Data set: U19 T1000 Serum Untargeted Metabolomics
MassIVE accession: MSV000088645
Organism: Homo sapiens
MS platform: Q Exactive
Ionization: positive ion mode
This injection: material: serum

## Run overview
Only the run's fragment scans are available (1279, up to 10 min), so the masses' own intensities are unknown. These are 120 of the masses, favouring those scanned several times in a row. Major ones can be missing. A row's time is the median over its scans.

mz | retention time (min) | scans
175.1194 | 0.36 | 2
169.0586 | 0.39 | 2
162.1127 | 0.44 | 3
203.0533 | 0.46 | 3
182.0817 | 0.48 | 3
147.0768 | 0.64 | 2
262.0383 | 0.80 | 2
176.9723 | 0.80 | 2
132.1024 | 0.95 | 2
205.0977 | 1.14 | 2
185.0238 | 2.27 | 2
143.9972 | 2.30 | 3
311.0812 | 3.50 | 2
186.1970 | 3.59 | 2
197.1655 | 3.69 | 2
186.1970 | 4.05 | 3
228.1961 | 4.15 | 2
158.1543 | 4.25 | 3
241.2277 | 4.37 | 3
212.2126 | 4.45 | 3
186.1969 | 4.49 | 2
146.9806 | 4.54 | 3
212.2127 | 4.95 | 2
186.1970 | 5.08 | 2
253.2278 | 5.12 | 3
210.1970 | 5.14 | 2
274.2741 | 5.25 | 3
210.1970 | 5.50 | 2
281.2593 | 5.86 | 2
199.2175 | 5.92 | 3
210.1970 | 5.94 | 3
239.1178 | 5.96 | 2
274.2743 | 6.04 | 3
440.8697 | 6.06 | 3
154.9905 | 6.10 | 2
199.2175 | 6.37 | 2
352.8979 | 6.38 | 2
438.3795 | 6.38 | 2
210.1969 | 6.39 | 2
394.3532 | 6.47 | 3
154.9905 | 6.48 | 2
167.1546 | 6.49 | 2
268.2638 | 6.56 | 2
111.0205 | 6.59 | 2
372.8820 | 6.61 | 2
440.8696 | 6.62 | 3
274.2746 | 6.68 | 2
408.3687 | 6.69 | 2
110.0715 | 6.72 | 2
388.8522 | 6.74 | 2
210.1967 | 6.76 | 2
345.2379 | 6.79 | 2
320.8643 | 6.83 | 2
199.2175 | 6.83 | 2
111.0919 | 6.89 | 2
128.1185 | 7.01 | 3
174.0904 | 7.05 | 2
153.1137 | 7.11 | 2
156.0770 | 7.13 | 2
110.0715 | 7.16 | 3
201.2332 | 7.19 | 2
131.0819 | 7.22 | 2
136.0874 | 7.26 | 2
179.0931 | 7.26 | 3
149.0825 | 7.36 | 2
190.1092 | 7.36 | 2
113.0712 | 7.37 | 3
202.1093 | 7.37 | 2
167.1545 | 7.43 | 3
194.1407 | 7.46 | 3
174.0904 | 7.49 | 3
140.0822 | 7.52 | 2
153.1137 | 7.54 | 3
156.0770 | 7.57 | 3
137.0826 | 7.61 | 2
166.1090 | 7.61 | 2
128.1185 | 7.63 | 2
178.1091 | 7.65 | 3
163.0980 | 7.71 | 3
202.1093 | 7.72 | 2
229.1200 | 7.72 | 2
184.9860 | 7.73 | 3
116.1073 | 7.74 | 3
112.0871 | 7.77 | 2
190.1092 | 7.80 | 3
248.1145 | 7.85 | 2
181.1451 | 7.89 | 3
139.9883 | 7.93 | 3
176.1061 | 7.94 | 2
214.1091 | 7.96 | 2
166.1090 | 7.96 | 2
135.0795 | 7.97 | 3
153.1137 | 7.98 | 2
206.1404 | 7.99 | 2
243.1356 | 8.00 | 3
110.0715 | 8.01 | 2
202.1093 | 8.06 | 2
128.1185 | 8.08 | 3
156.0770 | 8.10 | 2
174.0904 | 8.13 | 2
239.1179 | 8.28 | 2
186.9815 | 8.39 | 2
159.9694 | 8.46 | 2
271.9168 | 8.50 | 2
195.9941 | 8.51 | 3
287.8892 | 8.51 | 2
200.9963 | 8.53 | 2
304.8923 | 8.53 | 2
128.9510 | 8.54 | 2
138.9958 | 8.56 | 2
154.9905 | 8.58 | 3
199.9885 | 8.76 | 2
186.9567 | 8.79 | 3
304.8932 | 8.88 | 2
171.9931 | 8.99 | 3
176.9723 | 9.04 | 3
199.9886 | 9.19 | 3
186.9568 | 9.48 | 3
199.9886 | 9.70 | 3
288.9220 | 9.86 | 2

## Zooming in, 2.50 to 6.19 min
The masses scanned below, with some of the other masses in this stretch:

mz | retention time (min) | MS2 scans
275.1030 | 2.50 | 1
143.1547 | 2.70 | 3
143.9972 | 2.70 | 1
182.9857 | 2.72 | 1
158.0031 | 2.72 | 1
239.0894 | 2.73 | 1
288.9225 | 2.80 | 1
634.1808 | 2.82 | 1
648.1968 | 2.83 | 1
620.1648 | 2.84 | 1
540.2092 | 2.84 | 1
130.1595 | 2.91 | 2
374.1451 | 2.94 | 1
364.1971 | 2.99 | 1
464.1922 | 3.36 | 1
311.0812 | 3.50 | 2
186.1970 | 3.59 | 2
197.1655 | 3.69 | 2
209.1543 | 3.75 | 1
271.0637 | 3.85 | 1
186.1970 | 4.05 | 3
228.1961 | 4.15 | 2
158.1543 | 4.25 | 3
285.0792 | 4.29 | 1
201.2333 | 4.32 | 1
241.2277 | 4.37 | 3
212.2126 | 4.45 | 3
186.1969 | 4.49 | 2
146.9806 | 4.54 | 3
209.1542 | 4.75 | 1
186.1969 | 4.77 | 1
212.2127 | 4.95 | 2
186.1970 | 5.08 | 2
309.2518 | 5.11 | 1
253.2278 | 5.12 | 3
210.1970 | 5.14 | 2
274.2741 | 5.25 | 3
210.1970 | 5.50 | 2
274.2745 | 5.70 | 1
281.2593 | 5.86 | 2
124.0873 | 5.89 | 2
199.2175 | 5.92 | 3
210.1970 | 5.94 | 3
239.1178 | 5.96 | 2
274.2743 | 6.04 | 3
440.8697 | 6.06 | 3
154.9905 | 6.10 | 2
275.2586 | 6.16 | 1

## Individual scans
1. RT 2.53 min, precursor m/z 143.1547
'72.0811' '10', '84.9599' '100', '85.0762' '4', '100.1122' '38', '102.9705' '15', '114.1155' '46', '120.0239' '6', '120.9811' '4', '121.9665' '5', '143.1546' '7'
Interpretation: Ion C8H19N2+, likely [M+H]+ of C8H18N2; structure open. Much of the strong signal is not assigned to this ion.

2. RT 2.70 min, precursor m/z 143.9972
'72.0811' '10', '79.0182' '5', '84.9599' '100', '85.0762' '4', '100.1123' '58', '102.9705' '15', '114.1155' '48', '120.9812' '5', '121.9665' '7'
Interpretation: No annotation.

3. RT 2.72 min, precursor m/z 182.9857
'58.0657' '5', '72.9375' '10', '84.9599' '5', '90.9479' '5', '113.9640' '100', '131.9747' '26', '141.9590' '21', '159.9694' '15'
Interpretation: Likely inorganic or metal-containing ion. Confidence 0.80.

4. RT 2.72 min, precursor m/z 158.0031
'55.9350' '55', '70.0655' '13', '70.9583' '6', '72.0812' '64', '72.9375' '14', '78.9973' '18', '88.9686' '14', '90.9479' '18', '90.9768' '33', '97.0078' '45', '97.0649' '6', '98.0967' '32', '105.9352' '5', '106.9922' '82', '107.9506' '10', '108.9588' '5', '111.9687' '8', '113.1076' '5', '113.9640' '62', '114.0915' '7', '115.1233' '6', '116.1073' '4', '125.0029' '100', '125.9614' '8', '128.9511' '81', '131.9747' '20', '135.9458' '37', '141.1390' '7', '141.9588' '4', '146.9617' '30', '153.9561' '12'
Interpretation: Likely inorganic or metal-containing ion. This scan alone may not settle the call. Confidence 0.78.

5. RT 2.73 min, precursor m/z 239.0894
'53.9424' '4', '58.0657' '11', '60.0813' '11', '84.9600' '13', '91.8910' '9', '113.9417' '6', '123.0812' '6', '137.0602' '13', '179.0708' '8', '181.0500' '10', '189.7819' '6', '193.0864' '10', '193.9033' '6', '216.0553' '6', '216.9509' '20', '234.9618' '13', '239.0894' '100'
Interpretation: Ion formula probably C10H16NaO5+. Another ion of the same compound would help confirm this.

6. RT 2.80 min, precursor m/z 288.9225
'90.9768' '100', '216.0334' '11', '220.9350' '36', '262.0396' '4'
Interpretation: Likely inorganic or metal-containing ion. Confidence 0.80.

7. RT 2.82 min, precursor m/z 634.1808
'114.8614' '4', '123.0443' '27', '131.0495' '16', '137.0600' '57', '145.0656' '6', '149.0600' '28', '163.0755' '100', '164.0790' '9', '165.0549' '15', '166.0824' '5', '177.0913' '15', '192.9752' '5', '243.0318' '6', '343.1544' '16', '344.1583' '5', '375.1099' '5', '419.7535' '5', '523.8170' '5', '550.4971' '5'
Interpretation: Ion formula probably C26H36NO15S+. Confidence 0.70.
Assigned peaks:
- 123.0443: C7H7O2+
- 131.0495: C9H7O+
- 137.0600: C8H9O2+
- 145.0656: C10H9O+
- 149.0600: C9H9O2+
- 163.0755: C10H11O2+
- 165.0549: C9H9O3+
- 177.0913: C11H13O2+
- 343.1544: C20H23O5+

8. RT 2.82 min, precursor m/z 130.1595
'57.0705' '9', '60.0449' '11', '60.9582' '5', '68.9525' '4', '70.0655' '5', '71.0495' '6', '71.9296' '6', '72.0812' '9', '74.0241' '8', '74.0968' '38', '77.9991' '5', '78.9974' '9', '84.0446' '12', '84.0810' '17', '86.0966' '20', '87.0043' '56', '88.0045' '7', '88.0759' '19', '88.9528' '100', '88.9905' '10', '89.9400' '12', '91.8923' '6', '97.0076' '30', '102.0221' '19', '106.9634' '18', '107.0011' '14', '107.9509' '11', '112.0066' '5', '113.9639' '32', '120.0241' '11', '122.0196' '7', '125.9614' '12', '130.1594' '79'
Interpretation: Ion formula probably C8H20N+. This scan alone may not settle the call. Much of the strong signal is not assigned to this ion.

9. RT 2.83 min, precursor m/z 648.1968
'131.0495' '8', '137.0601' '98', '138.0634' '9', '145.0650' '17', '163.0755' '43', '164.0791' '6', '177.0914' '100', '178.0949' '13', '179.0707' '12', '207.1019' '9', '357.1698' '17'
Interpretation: Ion formula probably C27H38NO15S+. Confidence 0.51.
Assigned peaks:
- 131.0495: C9H7O+
- 137.0601: C8H9O2+
- 145.0650: C10H9O+
- 163.0755: C10H11O2+
- 177.0914: C11H13O2+
- 179.0707: C10H11O3+
- 207.1019: C12H15O3+
- 357.1698: C21H25O5+

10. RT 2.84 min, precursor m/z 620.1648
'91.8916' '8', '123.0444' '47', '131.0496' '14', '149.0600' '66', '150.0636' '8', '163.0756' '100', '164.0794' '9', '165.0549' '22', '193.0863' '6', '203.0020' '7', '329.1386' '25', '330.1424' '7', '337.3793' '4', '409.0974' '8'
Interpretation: Ion formula probably C25H34NO15S+. Confidence 0.86.
Assigned peaks:
- 123.0444: C7H7O2+
- 131.0496: C9H7O+
- 149.0600: C9H9O2+
- 163.0756: C10H11O2+
- 165.0549: C9H9O3+
- 193.0863: C11H13O3+
- 203.0020: C7H7O5S+
- 329.1386: C19H21O5+

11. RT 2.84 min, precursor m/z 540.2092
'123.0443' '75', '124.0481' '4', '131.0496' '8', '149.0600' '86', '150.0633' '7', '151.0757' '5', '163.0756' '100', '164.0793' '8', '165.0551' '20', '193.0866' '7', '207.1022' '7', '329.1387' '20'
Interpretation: Ion C25H34NO12+, likely [M+NH4]+ of C25H30O12; structure open. Confidence 0.99. Class: Diarylheptanoids.
Assigned peaks:
- 123.0443: C7H7O2+
- 131.0496: C9H7O+
- 149.0600: C9H9O2+
- 151.0757: C9H11O2+
- 163.0756: C10H11O2+
- 165.0551: C9H9O3+
- 193.0866: C11H13O3+
- 207.1022: C12H15O3+
- 329.1387: C19H21O5+
Structure candidates for C25H30O12 [M+NH4]+, most likely first:
- 18% O=C(CCc1ccc(O)c(O)c1)CC(CCc1ccc(O)c(O)c1)OC1OC(C(=O)O)C(O)C(O)C1O (in silico)
- 82% something else

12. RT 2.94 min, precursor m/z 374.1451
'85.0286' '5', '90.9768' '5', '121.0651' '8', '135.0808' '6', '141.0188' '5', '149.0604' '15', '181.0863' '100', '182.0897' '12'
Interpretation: Ion C16H24NO9+, likely [M+NH4]+ of C16H20O9; structure open. Confidence 0.96. Class: Organooxygen compounds.
Assigned peaks:
- 85.0286: C4H5O2+
- 121.0651: C8H9O+
- 135.0808: C9H11O+
- 141.0188: C6H5O4+
- 149.0604: C9H9O2+
- 181.0863: C10H13O3+

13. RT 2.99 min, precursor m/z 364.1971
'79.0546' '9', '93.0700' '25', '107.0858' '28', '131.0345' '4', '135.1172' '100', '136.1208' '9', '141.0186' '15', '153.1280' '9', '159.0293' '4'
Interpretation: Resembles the [M+NH4]+ spectrum of 2-(hydroxymethyl)-6-[4-(hydroxymethyl)-1-propan-2-ylcyclohex-3-en-1-yl]oxyoxane-3,4,5-triol (CC(C)C1(OC2OC(CO)C(O)C(O)C2O)CC=C(CO)CC1, m/z 350.2173); the precursor differs by +O -H2. Ion C16H30NO8+, neutral C16H26O8. The formula is firmer than the structure.
Assigned peaks:
- 79.0546: C6H7+
- 93.0700: C7H9+
- 107.0858: C8H11+
- 135.1172: C10H15+
- 141.0186: C6H5O4+
- 153.1280: C10H17O+
- 159.0293: C6H7O5+

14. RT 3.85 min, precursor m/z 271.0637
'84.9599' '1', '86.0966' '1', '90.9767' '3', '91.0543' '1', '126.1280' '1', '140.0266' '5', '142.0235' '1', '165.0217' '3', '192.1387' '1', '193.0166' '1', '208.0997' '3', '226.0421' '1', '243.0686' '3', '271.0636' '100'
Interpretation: Level 3: C15H11ClN2O | [M+H]+ | Nordiazepam or isomer | O=C1CN=C(c2ccccc2)c2cc(Cl)ccc2N1. (Benzodiazepines).
Assigned peaks:
- 91.0543: C7H7+
- 140.0266: C7H7ClN+
- 165.0217: C8H6ClN2+
- 193.0166: C9H6ClN2O+ (C6H6 lost)
- 208.0997: C14H12N2+•
- 226.0421: C14H9ClN+ (CH3NO lost)
- 243.0686: C14H12ClN2+ (CO lost)
- 271.0636: C15H12ClN2O+ (precursor)

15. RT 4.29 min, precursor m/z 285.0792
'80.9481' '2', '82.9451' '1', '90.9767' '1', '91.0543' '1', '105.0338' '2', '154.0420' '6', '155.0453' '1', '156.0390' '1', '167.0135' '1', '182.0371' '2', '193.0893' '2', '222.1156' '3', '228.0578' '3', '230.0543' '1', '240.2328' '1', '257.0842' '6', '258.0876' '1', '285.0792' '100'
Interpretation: Ion C16H14ClN2O+, likely [M+H]+ of C16H13ClN2O; structure open. Confidence 0.98. Class: Benzodiazepines.
Assigned peaks:
- 91.0543: C7H7+
- 105.0338: C7H5O+
- 154.0420: C8H9ClN+
- 182.0371: C9H9ClNO+
- 193.0893: C14H11N+•
- 222.1156: C15H14N2+•
- 228.0578: C14H11ClN+ (C2H3NO lost)
- 257.0842: C15H14ClN2+ (CO lost)
- 285.0792: C16H14ClN2O+ (precursor)

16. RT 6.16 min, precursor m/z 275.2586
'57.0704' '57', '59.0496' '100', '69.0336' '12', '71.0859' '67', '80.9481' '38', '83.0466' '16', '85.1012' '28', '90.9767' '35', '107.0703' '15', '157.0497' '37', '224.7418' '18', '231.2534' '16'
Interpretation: Ion C16H35O3+, likely [M+H]+ of C16H34O3; structure open. Confidence 0.97. Class: Organooxygen compounds.
Assigned peaks:
- 57.0704: C4H9+
- 59.0496: C3H7O+
- 69.0336: C4H5O+
- 71.0859: C5H11+
- 85.1012: C6H13+
- 107.0703: C4H11O3+
Structure candidates for C16H34O3 [M+H]+, most likely first:
- 36% 1-(1-decoxypropan-2-yloxy)propan-2-ol, CCCCCCCCCCOCC(C)OCC(C)O
- 8% 2-(2-dodecoxyethoxy)ethanol, CCCCCCCCCCCCOCCOCCO
- 4% 2-(2-decoxypropoxy)propan-1-ol, CCCCCCCCCCOC(C)COC(C)CO
- 52% something else

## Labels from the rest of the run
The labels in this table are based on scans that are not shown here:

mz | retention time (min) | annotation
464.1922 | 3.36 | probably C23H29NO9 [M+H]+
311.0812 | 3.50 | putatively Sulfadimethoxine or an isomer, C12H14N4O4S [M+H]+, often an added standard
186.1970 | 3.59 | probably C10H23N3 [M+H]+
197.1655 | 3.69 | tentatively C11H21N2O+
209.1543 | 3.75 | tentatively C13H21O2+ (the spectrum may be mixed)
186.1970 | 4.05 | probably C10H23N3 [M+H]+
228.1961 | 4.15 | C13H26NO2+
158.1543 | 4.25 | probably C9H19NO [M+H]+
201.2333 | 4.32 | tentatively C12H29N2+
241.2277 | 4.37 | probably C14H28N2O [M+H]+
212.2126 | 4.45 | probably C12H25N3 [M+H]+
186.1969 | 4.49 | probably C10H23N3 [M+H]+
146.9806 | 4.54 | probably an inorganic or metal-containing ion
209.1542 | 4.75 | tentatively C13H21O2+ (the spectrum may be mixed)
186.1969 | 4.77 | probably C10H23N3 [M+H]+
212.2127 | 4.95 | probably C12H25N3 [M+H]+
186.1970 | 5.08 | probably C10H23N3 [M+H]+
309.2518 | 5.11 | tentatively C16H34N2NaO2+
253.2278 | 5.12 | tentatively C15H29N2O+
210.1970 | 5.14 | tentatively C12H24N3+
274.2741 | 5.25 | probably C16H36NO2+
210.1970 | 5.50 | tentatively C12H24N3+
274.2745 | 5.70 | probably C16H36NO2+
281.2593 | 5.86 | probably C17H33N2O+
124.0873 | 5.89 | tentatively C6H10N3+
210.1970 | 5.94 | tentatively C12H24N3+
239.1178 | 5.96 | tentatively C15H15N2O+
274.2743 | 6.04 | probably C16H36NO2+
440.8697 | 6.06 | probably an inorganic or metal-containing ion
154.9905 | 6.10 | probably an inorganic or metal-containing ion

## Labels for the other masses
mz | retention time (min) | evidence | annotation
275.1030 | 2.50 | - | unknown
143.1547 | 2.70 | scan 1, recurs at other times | probably C8H18N2 [M+H]+ (the spectrum may be mixed) (perhaps background, or a peak's tail)
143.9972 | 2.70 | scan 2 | unknown
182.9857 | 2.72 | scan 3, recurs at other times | probably an inorganic or metal-containing ion (perhaps background, or a peak's tail)
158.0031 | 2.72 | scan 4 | probably an inorganic or metal-containing ion
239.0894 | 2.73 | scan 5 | tentatively C10H16NaO5+
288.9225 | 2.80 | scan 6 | probably an inorganic or metal-containing ion
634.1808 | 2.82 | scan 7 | tentatively C26H36NO15S+
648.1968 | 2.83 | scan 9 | tentatively C27H38NO15S+
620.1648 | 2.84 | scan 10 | tentatively C25H34NO15S+
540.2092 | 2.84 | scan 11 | probably C25H30O12 [M+NH4]+
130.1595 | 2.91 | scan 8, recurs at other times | tentatively C8H20N+ (the spectrum may be mixed) (perhaps background, or a peak's tail)
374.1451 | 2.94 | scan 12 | probably C16H20O9 [M+NH4]+
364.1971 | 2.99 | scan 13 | probably C16H26O8 [M+NH4]+
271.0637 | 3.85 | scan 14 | tentatively Nordiazepam or an isomer, C15H11ClN2O [M+H]+
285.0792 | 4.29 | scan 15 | probably C16H13ClN2O [M+H]+
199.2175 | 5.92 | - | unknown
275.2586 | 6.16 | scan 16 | probably C16H34O3 [M+H]+